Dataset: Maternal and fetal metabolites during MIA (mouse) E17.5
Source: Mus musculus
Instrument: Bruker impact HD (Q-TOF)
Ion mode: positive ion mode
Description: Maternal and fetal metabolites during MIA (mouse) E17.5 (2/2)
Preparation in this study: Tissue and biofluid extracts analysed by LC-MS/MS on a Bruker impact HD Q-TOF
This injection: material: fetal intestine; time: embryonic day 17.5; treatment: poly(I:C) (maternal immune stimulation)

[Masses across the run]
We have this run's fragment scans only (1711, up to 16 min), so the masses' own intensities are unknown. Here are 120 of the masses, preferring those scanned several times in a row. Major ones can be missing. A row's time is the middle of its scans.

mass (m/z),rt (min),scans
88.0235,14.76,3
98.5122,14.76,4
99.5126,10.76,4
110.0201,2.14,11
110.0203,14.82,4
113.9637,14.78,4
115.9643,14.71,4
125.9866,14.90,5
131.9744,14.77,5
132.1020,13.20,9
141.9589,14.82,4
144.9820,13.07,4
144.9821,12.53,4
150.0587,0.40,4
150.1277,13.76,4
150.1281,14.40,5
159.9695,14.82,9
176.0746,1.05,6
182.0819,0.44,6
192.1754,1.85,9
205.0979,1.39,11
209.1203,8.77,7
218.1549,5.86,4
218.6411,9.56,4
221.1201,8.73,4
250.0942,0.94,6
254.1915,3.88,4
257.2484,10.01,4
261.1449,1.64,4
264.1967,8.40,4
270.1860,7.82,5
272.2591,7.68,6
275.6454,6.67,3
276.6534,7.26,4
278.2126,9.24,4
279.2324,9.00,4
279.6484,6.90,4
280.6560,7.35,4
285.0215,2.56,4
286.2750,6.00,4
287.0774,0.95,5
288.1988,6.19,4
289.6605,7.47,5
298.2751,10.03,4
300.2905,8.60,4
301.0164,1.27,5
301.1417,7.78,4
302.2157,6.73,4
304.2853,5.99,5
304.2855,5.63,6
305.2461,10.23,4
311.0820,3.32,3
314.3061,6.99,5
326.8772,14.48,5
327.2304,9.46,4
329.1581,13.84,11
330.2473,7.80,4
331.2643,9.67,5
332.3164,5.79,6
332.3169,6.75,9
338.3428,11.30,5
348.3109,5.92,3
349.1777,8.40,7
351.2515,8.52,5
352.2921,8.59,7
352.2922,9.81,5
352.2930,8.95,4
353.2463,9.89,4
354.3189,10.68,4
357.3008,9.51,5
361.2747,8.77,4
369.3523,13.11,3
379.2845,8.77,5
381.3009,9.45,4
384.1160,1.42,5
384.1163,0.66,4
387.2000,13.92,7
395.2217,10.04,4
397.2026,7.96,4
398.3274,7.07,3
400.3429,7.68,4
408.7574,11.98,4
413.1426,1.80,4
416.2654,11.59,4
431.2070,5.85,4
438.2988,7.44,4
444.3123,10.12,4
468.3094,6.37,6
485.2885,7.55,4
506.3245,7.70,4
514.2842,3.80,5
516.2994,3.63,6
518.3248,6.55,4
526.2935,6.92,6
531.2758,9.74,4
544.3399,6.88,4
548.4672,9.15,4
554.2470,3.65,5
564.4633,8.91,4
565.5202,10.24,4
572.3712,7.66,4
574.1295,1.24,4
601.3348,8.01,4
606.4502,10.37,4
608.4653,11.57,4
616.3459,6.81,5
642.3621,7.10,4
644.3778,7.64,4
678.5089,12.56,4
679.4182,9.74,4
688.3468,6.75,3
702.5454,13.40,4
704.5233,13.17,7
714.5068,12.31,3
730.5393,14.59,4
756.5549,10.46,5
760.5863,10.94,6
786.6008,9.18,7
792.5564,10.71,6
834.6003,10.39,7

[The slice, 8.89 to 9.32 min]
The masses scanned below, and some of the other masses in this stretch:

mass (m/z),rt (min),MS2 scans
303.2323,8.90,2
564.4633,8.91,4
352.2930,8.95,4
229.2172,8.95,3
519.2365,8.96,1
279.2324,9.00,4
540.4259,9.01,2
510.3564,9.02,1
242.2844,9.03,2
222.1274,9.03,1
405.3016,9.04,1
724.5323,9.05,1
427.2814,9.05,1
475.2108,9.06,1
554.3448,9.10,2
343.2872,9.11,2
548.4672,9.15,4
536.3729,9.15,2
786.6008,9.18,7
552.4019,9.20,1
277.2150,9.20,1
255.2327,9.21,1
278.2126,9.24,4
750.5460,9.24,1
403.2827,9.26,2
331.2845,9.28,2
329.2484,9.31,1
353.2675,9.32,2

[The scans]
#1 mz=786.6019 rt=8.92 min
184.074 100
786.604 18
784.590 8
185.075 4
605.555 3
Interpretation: Fragments are those of a phosphatidylcholine. Mass fits PC 36:2, C44H84NO8P, as [M+H]+.
Fragment ions:
  786.604 C44H85NO8P+ (precursor)
  184.074 C5H15NO4P+

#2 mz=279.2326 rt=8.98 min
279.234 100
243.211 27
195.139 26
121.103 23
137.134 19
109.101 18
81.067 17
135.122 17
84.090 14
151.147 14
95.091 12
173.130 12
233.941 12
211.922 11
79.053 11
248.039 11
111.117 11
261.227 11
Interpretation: The ion is C18H31O2+.

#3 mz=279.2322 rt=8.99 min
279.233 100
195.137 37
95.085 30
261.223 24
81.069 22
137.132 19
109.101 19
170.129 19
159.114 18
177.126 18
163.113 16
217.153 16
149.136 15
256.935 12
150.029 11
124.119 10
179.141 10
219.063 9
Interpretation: The ion is C18H31O2+.

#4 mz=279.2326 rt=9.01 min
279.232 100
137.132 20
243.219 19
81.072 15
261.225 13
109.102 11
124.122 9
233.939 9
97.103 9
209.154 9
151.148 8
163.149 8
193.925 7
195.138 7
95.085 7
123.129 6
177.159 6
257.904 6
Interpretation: The ion is C18H31O2+.

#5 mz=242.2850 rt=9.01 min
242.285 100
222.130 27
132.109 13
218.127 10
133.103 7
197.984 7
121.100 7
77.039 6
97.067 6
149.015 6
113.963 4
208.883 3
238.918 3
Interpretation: Ion formula probably C16H36N+.

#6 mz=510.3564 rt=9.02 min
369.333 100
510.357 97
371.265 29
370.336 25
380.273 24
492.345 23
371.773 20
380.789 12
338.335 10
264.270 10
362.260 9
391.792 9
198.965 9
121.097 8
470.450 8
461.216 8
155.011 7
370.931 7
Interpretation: Ion formula probably C25H53NO7P+.

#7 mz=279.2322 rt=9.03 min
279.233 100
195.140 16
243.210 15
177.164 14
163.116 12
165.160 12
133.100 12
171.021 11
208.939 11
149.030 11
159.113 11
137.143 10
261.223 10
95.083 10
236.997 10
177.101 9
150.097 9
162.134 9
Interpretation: The ion is C18H31O2+.

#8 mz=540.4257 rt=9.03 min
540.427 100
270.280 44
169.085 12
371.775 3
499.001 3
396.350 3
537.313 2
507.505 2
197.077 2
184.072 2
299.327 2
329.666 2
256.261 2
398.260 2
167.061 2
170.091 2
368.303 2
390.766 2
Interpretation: Ion formula probably C31H58NO6+.
Fragment ions:
  540.427 C31H58NO6+ (precursor)
  396.350 C24H46NO3+ (loss of C7H12O3)
  270.280 C17H36NO+

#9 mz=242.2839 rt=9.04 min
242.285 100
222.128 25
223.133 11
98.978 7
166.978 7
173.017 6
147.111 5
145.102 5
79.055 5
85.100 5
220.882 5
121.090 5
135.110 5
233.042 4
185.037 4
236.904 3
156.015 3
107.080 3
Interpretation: Ion formula probably C16H36N+. This scan alone may not settle the call.

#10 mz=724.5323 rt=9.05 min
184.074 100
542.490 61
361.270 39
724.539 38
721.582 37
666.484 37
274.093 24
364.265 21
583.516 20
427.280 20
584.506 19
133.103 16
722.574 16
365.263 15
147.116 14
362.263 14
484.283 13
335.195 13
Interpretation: Precursor ion composition C41H75NO7P+; no structure assigned.
Fragment ions:
  666.484 C38H69NO6P+ (loss of C3H6O)
  584.506 C38H66NO3+ (loss of C3H9O4P)
  484.283 C25H43NO6P+
  427.280 C20H44O7P+
  364.265 C25H34NO+
  184.074 C5H15NO4P+

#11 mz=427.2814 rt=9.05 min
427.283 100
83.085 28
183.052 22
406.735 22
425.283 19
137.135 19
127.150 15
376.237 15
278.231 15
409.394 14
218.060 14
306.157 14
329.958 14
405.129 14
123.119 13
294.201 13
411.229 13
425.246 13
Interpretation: Ion formula probably C25H40NaO4+. Another ion of the same compound would help confirm this. Some main peaks are unassigned, so the spectrum may be mixed.

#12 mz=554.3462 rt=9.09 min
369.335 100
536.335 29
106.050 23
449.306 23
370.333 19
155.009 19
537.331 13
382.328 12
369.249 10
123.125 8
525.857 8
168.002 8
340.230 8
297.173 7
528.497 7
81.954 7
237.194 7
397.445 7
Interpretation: Probably LPS 20:0, C26H52NO9P, as [M+H]+.
Fragment ions:
  536.335 C26H51NO8P+ (loss of H2O)
  449.306 C23H46O6P+ (loss of C3H7NO3)
  370.333 C22H44NO3+ (loss of C4H9O6P)
  369.335 C23H45O3+ (loss of C3H8NO6P)
  106.050 C3H8NO3+

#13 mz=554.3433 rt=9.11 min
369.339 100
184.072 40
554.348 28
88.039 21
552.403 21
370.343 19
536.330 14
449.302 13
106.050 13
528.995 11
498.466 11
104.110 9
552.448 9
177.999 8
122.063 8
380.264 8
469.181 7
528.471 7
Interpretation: Probably LPS 20:0, C26H52NO9P, as [M+H]+.
Fragment ions:
  554.348 C26H53NO9P+ (precursor)
  449.302 C23H46O6P+ (loss of C3H7NO3)
  369.339 C23H45O3+ (loss of C3H8NO6P)
  106.050 C3H8NO3+
  88.039 C3H6NO2+

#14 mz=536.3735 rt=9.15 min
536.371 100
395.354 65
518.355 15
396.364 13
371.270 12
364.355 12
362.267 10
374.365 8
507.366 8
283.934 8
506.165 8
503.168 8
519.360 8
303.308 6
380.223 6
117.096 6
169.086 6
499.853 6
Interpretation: Ion formula probably C27H55NO7P+. Class: Glycerophospholipids.
Fragment ions:
  536.371 C27H55NO7P+ (precursor)
  395.354 C25H47O3+ (loss of C2H8NO4P)
  380.223 C17H35NO6P+ (loss of C10H20O)
  374.365 C22H48NO3+ (loss of C5H7O4P)
  371.270 C21H40O3P+ (loss of C6H15NO4)
  169.086 C9H13O3+

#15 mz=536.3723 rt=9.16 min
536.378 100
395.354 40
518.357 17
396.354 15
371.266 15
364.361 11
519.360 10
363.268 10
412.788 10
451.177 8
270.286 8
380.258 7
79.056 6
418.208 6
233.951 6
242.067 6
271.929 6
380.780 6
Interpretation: lysophosphatidylethanolamine; LPE 22:1; C27H54NO7P; [M+H]+. Double-bond position and branching are not determined.
Fragment ions:
  536.378 C27H55NO7P+ (precursor)
  395.354 C25H47O3+ (loss of C2H8NO4P)
  380.258 C18H39NO5P+ (loss of C9H16O2)
  363.268 C19H40O4P+ (loss of C8H15NO3)

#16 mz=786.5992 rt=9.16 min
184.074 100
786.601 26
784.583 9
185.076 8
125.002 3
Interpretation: Lipid: PC 36:2 (C44H84NO8P, [M+H]+). Sum composition; the individual chains are not resolved.
Fragment ions:
  786.601 C44H85NO8P+ (precursor)
  184.074 C5H15NO4P+

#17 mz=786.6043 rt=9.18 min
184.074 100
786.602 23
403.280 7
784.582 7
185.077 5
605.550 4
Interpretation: phosphatidylcholine; PC 36:2; C44H84NO8P; [M+H]+. Only the total of carbons and double bonds is known.
Fragment ions:
  786.602 C44H85NO8P+ (precursor)
  184.074 C5H15NO4P+

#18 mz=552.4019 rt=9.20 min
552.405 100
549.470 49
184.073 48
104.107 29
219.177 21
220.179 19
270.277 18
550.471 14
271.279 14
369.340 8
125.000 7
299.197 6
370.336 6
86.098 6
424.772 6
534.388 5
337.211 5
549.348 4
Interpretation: Level 3: LPC 20:0 | C28H58NO7P | [M+H]+. Branching and the place of the chain on the backbone are not determined.
Fragment ions:
  552.405 C28H59NO7P+ (precursor)
  369.340 C26H43N+•
  299.197 C13H32O5P+
  184.073 C5H15NO4P+
  125.000 C2H6O4P+
  104.107 C5H14NO+

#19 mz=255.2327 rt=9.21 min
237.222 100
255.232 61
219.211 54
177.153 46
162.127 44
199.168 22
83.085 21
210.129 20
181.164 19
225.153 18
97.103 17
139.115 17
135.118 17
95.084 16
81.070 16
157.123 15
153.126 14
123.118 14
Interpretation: The ion is C16H31O2+. This scan alone may not settle the call.

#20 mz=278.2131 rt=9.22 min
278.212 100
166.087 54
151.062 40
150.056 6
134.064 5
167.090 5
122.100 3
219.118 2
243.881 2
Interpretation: Ion formula probably C17H28NO2+. This scan alone may not settle the call.
Fragment ions:
  278.212 C17H28NO2+ (precursor)
  166.087 C9H12NO2+ (loss of C8H16)
  151.062 C8H9NO2+•
  150.056 C8H8NO2+ (loss of C9H20)
Structure candidates for C17H27NO2 [M+H]+, most likely first:
  2-Ethylhexyl 4-(dimethylamino)benzoate, CCCCC(CC)COC(=O)c1ccc(N(C)C)cc1 (0.43)
  octyl 4-(dimethylamino)benzoate, CCCCCCCCOC(=O)c1ccc(N(C)C)cc1 (0.05)
  something else (0.52)

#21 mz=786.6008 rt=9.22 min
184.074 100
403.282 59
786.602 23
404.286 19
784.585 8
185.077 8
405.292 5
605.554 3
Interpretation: Lipid: PC 36:2 (C44H84NO8P, [M+H]+).
Fragment ions:
  786.602 C44H85NO8P+ (precursor)
  403.282 C25H39O4+
  184.074 C5H15NO4P+

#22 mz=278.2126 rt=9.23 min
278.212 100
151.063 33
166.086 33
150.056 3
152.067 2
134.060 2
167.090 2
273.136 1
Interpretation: Tentatively 2-Ethylhexyl 4-(dimethylamino)benzoate, CCCCC(CC)COC(=O)c1ccc(N(C)C)cc1 (C17H27NO2, [M+H]+). Class: Benzene and substituted derivatives.
Fragment ions:
  278.212 C17H28NO2+ (precursor)
  166.086 C9H12NO2+ (loss of C8H16)
  151.063 C8H9NO2+•
  150.056 C8H8NO2+ (loss of C9H20)
  134.060 C8H8NO+ (loss of C9H20O)
Structure candidates for C17H27NO2 [M+H]+, most likely first:
  2-Ethylhexyl 4-(dimethylamino)benzoate, CCCCC(CC)COC(=O)c1ccc(N(C)C)cc1 (0.54)
  something else (0.46)

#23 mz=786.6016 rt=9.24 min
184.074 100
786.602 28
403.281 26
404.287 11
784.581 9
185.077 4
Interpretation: PC 36:2, C44H84NO8P, [M+H]+; phosphatidylcholine by its class-specific fragments. Sum composition; the individual chains are not resolved.
Fragment ions:
  786.602 C44H85NO8P+ (precursor)
  184.074 C5H15NO4P+

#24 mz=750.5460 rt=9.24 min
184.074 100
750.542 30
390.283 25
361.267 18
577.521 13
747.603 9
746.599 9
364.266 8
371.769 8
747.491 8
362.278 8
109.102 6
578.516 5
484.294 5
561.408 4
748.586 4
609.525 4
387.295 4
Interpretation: Ion formula probably C43H77NO7P+. Class: Glycerophospholipids.
Fragment ions:
  750.542 C43H77NO7P+ (precursor)
  609.525 C41H69O3+ (loss of C2H8NO4P)
  578.516 C36H68NO4+ (loss of C7H9O3P)
  577.521 C37H69O4+ (loss of C6H8NO3P)
  561.408 C34H58O4P+ (loss of C9H19NO3)
  364.266 C25H34NO+
  184.074 C5H15NO4P+
  109.102 C8H13+

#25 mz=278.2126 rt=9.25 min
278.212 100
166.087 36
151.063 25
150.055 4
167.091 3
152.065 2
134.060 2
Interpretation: Tentatively 2-Ethylhexyl 4-(dimethylamino)benzoate, CCCCC(CC)COC(=O)c1ccc(N(C)C)cc1 (C17H27NO2, [M+H]+). Class: Benzene and substituted derivatives.
Fragment ions:
  278.212 C17H28NO2+ (precursor)
  166.087 C9H12NO2+ (loss of C8H16)
  151.063 C8H9NO2+•
  150.055 C8H8NO2+ (loss of C9H20)
  134.060 C8H8NO+ (loss of C9H20O)
Structure candidates for C17H27NO2 [M+H]+, most likely first:
  2-Ethylhexyl 4-(dimethylamino)benzoate, CCCCC(CC)COC(=O)c1ccc(N(C)C)cc1 (0.54)
  something else (0.46)

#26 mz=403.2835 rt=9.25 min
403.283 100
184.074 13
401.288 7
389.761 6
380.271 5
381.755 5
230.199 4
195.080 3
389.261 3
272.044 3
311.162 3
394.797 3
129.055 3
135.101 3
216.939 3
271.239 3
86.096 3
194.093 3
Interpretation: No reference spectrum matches. Formula: undetermined. Low-mass fragments fit 135.101 C6H15O3+, 86.096 C5H12N+.

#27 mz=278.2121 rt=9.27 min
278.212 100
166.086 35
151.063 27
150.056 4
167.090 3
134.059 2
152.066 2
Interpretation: Tentatively 2-Ethylhexyl 4-(dimethylamino)benzoate, CCCCC(CC)COC(=O)c1ccc(N(C)C)cc1 (C17H27NO2, [M+H]+). Class: Benzene and substituted derivatives.
Fragment ions:
  278.212 C17H28NO2+ (precursor)
  166.086 C9H12NO2+ (loss of C8H16)
  151.063 C8H9NO2+•
  150.056 C8H8NO2+ (loss of C9H20)
Structure candidates for C17H27NO2 [M+H]+, most likely first:
  2-Ethylhexyl 4-(dimethylamino)benzoate, CCCCC(CC)COC(=O)c1ccc(N(C)C)cc1 (0.54)
  something else (0.46)

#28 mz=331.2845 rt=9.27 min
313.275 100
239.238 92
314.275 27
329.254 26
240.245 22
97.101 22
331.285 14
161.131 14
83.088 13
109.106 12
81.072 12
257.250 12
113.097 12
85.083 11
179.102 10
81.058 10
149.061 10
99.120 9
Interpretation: The ion is C19H39O4+. This scan alone may not settle the call.
Fragment ions:
  331.285 C19H39O4+ (precursor)
  313.275 C19H37O3+ (loss of H2O)
  239.238 C16H31O+ (loss of C3H8O3)
  113.097 C7H13O+
  97.101 C7H13+

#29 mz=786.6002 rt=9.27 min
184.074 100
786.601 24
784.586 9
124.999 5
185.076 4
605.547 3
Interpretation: Fragments are those of a phosphatidylcholine. Mass fits PC 36:2, C44H84NO8P, as [M+H]+. Sum composition; the individual chains are not resolved.
Fragment ions:
  786.601 C44H85NO8P+ (precursor)
  184.074 C5H15NO4P+
  124.999 C2H6O4P+

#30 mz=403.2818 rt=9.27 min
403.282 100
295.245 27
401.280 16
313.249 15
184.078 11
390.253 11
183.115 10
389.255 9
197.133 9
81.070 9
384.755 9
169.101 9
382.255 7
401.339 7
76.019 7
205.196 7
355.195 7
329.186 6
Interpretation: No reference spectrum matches. Formula: undetermined. Low-mass fragments fit 169.101 C13H13+, 81.070 C6H9+.

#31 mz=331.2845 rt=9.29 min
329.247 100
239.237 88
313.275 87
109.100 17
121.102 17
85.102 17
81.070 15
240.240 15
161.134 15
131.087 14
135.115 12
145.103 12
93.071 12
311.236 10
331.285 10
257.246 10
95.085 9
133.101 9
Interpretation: The ion is C19H39O4+. Class: Glycerolipids.
Fragment ions:
  331.285 C19H39O4+ (precursor)
  313.275 C19H37O3+ (loss of H2O)
  257.246 C16H33O2+ (loss of C3H6O2)
  239.237 C16H31O+ (loss of C3H8O3)
  133.101 C10H13+
  131.087 C10H11+
  121.102 C9H13+
  109.100 C8H13+
  95.085 C7H11+
  85.102 C6H13+
  81.070 C6H9+

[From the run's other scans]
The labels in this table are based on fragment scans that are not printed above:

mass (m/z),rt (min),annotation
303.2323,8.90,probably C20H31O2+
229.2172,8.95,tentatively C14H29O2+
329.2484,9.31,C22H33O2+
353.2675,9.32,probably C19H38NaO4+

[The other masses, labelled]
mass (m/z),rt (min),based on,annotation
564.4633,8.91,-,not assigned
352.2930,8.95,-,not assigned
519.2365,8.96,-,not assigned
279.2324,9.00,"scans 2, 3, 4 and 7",probably C18H31O2+
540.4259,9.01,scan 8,tentatively C31H58NO6+
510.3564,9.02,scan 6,tentatively C25H53NO7P+
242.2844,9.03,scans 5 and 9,tentatively C16H36N+
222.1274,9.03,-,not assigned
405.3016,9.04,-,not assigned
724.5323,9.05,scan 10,C41H75NO7P+
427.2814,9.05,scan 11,tentatively C25H40NaO4+ (the spectrum may be mixed)
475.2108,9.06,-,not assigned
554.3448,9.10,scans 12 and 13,"likely LPS 20:0, C26H52NO9P [M+H]+"
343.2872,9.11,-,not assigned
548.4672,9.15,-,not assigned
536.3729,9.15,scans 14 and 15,"LPE 22:1, C27H54NO7P [M+H]+"
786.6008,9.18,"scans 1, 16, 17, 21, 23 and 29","PC 36:2, C44H84NO8P [M+H]+"
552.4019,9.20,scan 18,"LPC 20:0, C28H58NO7P [M+H]+"
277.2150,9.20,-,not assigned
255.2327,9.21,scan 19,probably C16H31O2+
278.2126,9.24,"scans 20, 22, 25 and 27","tentatively 2-Ethylhexyl 4-(dimethylamino)benzoate, C17H27NO2 [M+H]+"
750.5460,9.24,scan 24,tentatively C43H77NO7P+
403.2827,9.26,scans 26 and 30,not assigned
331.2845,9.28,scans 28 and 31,probably C19H39O4+